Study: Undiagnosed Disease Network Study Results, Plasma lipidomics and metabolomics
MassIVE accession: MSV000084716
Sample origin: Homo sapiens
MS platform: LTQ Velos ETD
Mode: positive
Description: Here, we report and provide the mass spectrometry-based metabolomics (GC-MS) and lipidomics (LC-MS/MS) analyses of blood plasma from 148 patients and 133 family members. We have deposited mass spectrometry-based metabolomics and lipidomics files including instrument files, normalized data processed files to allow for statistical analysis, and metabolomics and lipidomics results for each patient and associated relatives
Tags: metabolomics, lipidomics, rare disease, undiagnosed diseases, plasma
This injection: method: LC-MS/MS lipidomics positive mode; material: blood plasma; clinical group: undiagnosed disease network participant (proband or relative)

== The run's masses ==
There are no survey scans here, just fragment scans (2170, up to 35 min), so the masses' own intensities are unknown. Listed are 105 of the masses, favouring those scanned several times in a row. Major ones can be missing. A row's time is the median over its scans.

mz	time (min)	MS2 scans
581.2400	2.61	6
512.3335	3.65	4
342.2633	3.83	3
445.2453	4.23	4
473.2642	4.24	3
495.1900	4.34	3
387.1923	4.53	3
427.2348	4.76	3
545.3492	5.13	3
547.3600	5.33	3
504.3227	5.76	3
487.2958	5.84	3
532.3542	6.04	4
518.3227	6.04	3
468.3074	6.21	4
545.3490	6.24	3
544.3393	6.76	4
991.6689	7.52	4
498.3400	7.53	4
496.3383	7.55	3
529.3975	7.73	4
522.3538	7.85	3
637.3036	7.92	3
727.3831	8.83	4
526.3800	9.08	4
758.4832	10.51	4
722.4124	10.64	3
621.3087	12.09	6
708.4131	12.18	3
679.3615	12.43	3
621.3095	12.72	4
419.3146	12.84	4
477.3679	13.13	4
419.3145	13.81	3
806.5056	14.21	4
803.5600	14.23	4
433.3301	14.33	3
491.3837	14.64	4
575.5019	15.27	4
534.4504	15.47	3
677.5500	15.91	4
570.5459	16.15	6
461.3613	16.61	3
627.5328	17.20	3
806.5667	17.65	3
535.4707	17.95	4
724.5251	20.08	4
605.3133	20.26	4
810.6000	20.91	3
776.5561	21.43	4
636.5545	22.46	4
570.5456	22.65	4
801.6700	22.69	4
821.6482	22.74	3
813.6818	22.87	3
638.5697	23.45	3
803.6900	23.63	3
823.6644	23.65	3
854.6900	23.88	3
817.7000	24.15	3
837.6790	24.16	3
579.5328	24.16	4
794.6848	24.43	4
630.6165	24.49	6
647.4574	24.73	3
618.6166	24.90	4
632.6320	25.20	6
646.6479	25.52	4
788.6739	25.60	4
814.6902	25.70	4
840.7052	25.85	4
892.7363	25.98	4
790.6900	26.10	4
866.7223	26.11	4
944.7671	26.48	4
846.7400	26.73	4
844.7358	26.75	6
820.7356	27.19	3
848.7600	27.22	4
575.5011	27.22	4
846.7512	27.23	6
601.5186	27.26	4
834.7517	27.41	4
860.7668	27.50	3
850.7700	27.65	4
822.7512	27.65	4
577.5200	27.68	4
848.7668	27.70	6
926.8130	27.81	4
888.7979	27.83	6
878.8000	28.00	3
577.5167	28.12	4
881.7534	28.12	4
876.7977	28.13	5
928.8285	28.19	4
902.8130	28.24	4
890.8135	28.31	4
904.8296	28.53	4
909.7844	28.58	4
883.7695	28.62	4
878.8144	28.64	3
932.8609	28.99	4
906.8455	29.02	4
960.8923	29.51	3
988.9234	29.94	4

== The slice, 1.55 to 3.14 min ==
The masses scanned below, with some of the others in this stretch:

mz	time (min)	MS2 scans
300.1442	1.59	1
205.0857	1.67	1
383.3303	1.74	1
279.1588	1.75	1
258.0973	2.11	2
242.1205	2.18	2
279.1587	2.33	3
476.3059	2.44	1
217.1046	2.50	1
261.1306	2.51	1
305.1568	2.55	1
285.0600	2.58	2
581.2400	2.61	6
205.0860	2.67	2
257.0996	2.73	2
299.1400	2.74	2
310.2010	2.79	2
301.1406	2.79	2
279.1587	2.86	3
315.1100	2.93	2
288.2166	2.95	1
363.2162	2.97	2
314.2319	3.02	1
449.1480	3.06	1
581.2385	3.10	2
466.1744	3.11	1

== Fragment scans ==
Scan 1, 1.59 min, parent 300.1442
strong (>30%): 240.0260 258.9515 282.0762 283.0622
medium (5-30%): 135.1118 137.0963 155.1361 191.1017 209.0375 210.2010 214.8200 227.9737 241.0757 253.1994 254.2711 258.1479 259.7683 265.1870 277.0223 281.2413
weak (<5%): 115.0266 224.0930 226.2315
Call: Small ions: 137.0963 C9H13O+, 135.1118 C5H15N2O2+. Formula: undetermined. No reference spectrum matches.

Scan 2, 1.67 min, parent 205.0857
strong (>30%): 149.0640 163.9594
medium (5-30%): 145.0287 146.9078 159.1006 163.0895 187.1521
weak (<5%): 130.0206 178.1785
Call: Likely inorganic or metal-containing ion. A better scan would help confirm this.

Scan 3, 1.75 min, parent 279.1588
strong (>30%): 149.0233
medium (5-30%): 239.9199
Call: Ion C16H23O4+, likely [M+H]+ of C16H22O4; structure open. Class: Benzene and substituted derivatives.
Peak assignments:
  149.0233 = C8H5O3+

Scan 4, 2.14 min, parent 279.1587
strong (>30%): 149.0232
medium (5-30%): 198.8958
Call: Ion C16H23O4+, likely [M+H]+ of C16H22O4; structure open. Class: Benzene and substituted derivatives. A better scan would help confirm this.
Peak assignments:
  149.0232 = C8H5O3+

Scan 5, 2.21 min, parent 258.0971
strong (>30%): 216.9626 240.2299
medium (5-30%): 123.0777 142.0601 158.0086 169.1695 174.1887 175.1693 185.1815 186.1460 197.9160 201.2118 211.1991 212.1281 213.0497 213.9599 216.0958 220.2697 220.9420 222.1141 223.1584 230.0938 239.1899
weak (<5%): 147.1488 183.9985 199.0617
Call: Small ions: 142.0601 C5H8N3O2+. Formula: undetermined. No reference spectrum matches.

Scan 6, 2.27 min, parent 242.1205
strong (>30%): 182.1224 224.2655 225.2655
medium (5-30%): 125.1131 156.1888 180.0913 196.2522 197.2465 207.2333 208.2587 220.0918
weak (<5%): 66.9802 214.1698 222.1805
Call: Ion formula probably C12H20NO2S+. A better scan would help confirm this. Some main peaks are unassigned, so the spectrum may be mixed.

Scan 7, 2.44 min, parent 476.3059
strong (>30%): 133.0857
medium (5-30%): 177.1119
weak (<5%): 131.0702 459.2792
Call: Likely decaethylene glycol, OCCOCCOCCOCCOCCOCCOCCOCCOCCOCCO (C20H42O11, [M+NH4]+). Class: Organooxygen compounds.
Peak assignments:
  131.0702 = C6H11O3+
  133.0857 = C6H13O3+ (piece *CCOCCOCCO)
  177.1119 = C8H17O4+ (piece *CCOCCOCCOCCO)
  459.2792 = C20H43O11+ loss of NH3
Chance of each structure for C20H42O11 [M+NH4]+:
  decaethylene glycol, OCCOCCOCCOCCOCCOCCOCCOCCOCCOCCO 0.86
  something else 0.14

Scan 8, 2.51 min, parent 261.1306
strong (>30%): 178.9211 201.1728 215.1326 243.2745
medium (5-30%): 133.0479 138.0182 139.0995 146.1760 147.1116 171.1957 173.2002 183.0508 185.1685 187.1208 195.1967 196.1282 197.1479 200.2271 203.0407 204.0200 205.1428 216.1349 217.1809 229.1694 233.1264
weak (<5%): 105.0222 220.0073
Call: Ion formula probably C10H22NaO6+. Another ion of the same compound would help confirm this. Some main peaks are unassigned, so the spectrum may be mixed.

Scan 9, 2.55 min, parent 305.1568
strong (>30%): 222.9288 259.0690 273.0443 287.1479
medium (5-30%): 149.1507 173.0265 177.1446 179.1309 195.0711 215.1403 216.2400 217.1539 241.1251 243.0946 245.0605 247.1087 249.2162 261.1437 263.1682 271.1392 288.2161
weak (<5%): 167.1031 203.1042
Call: Ion formula probably C12H26NaO7+. Another ion of the same compound would help confirm this. Some main peaks are unassigned, so the spectrum may be mixed.

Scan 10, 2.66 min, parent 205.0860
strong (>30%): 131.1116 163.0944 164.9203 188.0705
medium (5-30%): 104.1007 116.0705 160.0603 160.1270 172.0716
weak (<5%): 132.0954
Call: Likely inorganic or metal-containing ion. A better scan would help confirm this.

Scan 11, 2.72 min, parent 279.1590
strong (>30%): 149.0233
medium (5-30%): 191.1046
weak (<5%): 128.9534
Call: Ion formula probably C16H23O4+. Class: Benzene and substituted derivatives.
Peak assignments:
  149.0233 = C8H5O3+
Chance of each structure for C16H22O4 [M+H]+:
  Octyl hydrogen phthalate, CCCCCCCCOC(=O)c1ccccc1C(=O)O 0.07
  Diisobutyl phthalate, CC(C)COC(=O)c1ccccc1C(=O)OCC(C)C 0.04
  Dibutyl phthalate, CCCCOC(=O)c1ccccc1C(=O)OCCCC 0.04
  something else 0.85

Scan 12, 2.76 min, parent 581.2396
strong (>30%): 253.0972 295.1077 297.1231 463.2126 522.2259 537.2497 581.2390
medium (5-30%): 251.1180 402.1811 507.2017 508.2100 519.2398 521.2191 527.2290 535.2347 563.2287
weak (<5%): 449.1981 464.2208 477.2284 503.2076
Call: Ion C33H33N4O6+, likely [M+H]+ of C33H32N4O6; structure open. Class: Tetrapyrroles and derivatives.
Peak assignments:
  251.1180 = C16H15N2O+
  253.0972 = C15H13N2O2+
  295.1077 = C17H15N2O3+
  297.1231 = C17H17N2O3+
  402.1811 = C24H24N3O3+
  464.2208 = C31H30NO3+
  503.2076 = C31H27N4O3+ loss of C2H6O3
  507.2017 = C30H27N4O4+ loss of C3H6O2
  508.2100 = C32H30NO5+ loss of CH3N3O
  519.2398 = C32H31N4O3+ loss of CH2O3
  527.2290 = C30H31N4O5+ loss of C3H2O
  535.2347 = C32H31N4O4+ loss of CH2O2
  537.2497 = C32H33N4O4+ loss of CO2
  563.2287 = C33H31N4O5+ loss of H2O
  581.2390 = precursor

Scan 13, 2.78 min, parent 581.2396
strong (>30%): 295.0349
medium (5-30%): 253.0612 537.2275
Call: Ion formula probably C33H33N4O6+. Class: Tetrapyrroles and derivatives. A better scan would help confirm this.
Peak assignments:
  253.0612 = C14H9N2O3+

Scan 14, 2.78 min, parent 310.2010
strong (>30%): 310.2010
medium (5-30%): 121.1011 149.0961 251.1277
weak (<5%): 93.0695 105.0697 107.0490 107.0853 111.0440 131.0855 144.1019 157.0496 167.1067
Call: Ion formula probably C17H28NO4+. Class: Fatty Acyls.
Peak assignments:
  93.0695 = C7H9+
  105.0697 = C8H9+
  107.0490 = C7H7O+
  107.0853 = C8H11+
  111.0440 = C6H7O2+
  121.1011 = C9H13+
  131.0855 = C10H11+
  144.1019 = C7H14NO2+
  149.0961 = C10H13O+
  157.0496 = C7H9O4+
  167.1067 = C10H15O2+
  251.1277 = C14H19O4+ loss of C3H9N
  310.2010 = precursor

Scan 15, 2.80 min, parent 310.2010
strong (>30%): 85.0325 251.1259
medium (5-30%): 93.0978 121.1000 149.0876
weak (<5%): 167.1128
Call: Ion formula probably C17H28NO4+. A better scan would help confirm this.

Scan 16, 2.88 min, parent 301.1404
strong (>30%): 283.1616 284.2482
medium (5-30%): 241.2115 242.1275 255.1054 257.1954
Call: Ion formula C16H22NaO4+; adduct and structure open. Another ion of the same compound would help confirm this.

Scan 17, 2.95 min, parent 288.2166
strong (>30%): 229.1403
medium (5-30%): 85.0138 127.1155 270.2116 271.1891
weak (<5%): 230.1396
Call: Ion formula probably C15H30NO4+. Some main peaks are unassigned, so the spectrum may be mixed.

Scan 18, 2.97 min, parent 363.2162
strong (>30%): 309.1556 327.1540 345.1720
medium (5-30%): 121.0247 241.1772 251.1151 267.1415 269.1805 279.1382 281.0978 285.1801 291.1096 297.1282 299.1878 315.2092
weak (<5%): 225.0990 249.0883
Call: Ion formula probably C21H31O5+. A better scan would help confirm this. Some main peaks are unassigned, so the spectrum may be mixed.

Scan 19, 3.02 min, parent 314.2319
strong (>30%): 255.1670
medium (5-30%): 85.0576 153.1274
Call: Ion formula probably C17H32NO4+. A better scan would help confirm this. Some main peaks are unassigned, so the spectrum may be mixed.

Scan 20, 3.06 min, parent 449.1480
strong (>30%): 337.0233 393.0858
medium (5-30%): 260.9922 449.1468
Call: Losses from the precursor: C4H8 to 393.0858. Formula candidates: C24H27NaO5P+ 0.16. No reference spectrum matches.

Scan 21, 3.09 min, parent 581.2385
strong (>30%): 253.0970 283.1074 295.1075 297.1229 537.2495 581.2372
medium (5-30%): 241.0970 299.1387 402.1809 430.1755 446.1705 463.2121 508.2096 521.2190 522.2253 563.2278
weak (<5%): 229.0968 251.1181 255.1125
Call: Ion C33H33N4O6+, likely [M+H]+ of C33H32N4O6; structure open. Class: Tetrapyrroles and derivatives.
Peak assignments:
  229.0968 = C13H13N2O2+
  241.0970 = C14H13N2O2+
  251.1181 = C16H15N2O+
  253.0970 = C15H13N2O2+
  255.1125 = C15H15N2O2+
  283.1074 = C16H15N2O3+
  295.1075 = C17H15N2O3+
  297.1229 = C17H17N2O3+
  299.1387 = C17H19N2O3+
  402.1809 = C24H24N3O3+
  430.1755 = C25H24N3O4+
  446.1705 = C25H24N3O5+
  537.2495 = C32H33N4O4+ loss of CO2
  563.2278 = C33H31N4O5+ loss of H2O
  581.2372 = precursor
Chance of each structure for C33H32N4O6 [M+H]+:
  C#CC1=C(C)C(=O)NC1=Cc1[nH]c(C=C2N=C(C=C3NC(=O)C(C=C)=C3C)C(C)=C2CCC(=O)O)c(CCC(=O)O)c1C (in silico) 0.07
  C=CC1=C(C)C(=Cc2[nH]c(C=C3NC(=O)C(C=CC(=O)O)=C3C)c(C)c2C=C)N=C1C=C1NC(=O)C(CCC(=O)O)=C1C (in silico) 0.03
  something else 0.90

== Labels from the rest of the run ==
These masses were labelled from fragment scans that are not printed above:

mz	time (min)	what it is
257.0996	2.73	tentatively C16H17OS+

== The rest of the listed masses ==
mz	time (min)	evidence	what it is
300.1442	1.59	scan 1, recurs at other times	no label (perhaps background, or a peak's tail)
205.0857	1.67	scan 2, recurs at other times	probably an inorganic or metal-containing ion (perhaps background, or a peak's tail)
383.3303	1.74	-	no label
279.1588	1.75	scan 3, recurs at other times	probably C16H22O4 [M+H]+ (perhaps background, or a peak's tail)
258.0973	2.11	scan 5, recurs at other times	no label (perhaps background, or a peak's tail)
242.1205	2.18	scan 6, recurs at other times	tentatively C12H20NO2S+ (the spectrum may be mixed) (perhaps background, or a peak's tail)
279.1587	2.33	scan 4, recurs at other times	probably C16H22O4 [M+H]+ (perhaps background, or a peak's tail)
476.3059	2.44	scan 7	likely decaethylene glycol, C20H42O11 [M+NH4]+, usually a lab contaminant
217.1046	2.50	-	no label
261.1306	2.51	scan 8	tentatively C10H22NaO6+ (the spectrum may be mixed)
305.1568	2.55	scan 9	tentatively C12H26NaO7+ (the spectrum may be mixed)
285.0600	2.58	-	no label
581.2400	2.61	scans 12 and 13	probably C33H32N4O6 [M+H]+
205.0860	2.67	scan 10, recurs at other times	probably an inorganic or metal-containing ion (perhaps background, or a peak's tail)
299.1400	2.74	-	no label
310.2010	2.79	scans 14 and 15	tentatively C17H28NO4+
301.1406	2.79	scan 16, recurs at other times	probably C16H22NaO4+ (perhaps background, or a peak's tail)
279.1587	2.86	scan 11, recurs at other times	tentatively C16H23O4+ (perhaps background, or a peak's tail)
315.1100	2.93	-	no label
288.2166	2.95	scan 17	tentatively C15H30NO4+ (the spectrum may be mixed)
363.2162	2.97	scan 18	tentatively C21H31O5+ (the spectrum may be mixed)
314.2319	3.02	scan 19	tentatively C17H32NO4+ (the spectrum may be mixed)
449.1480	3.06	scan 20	no label
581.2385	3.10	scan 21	probably C33H32N4O6 [M+H]+
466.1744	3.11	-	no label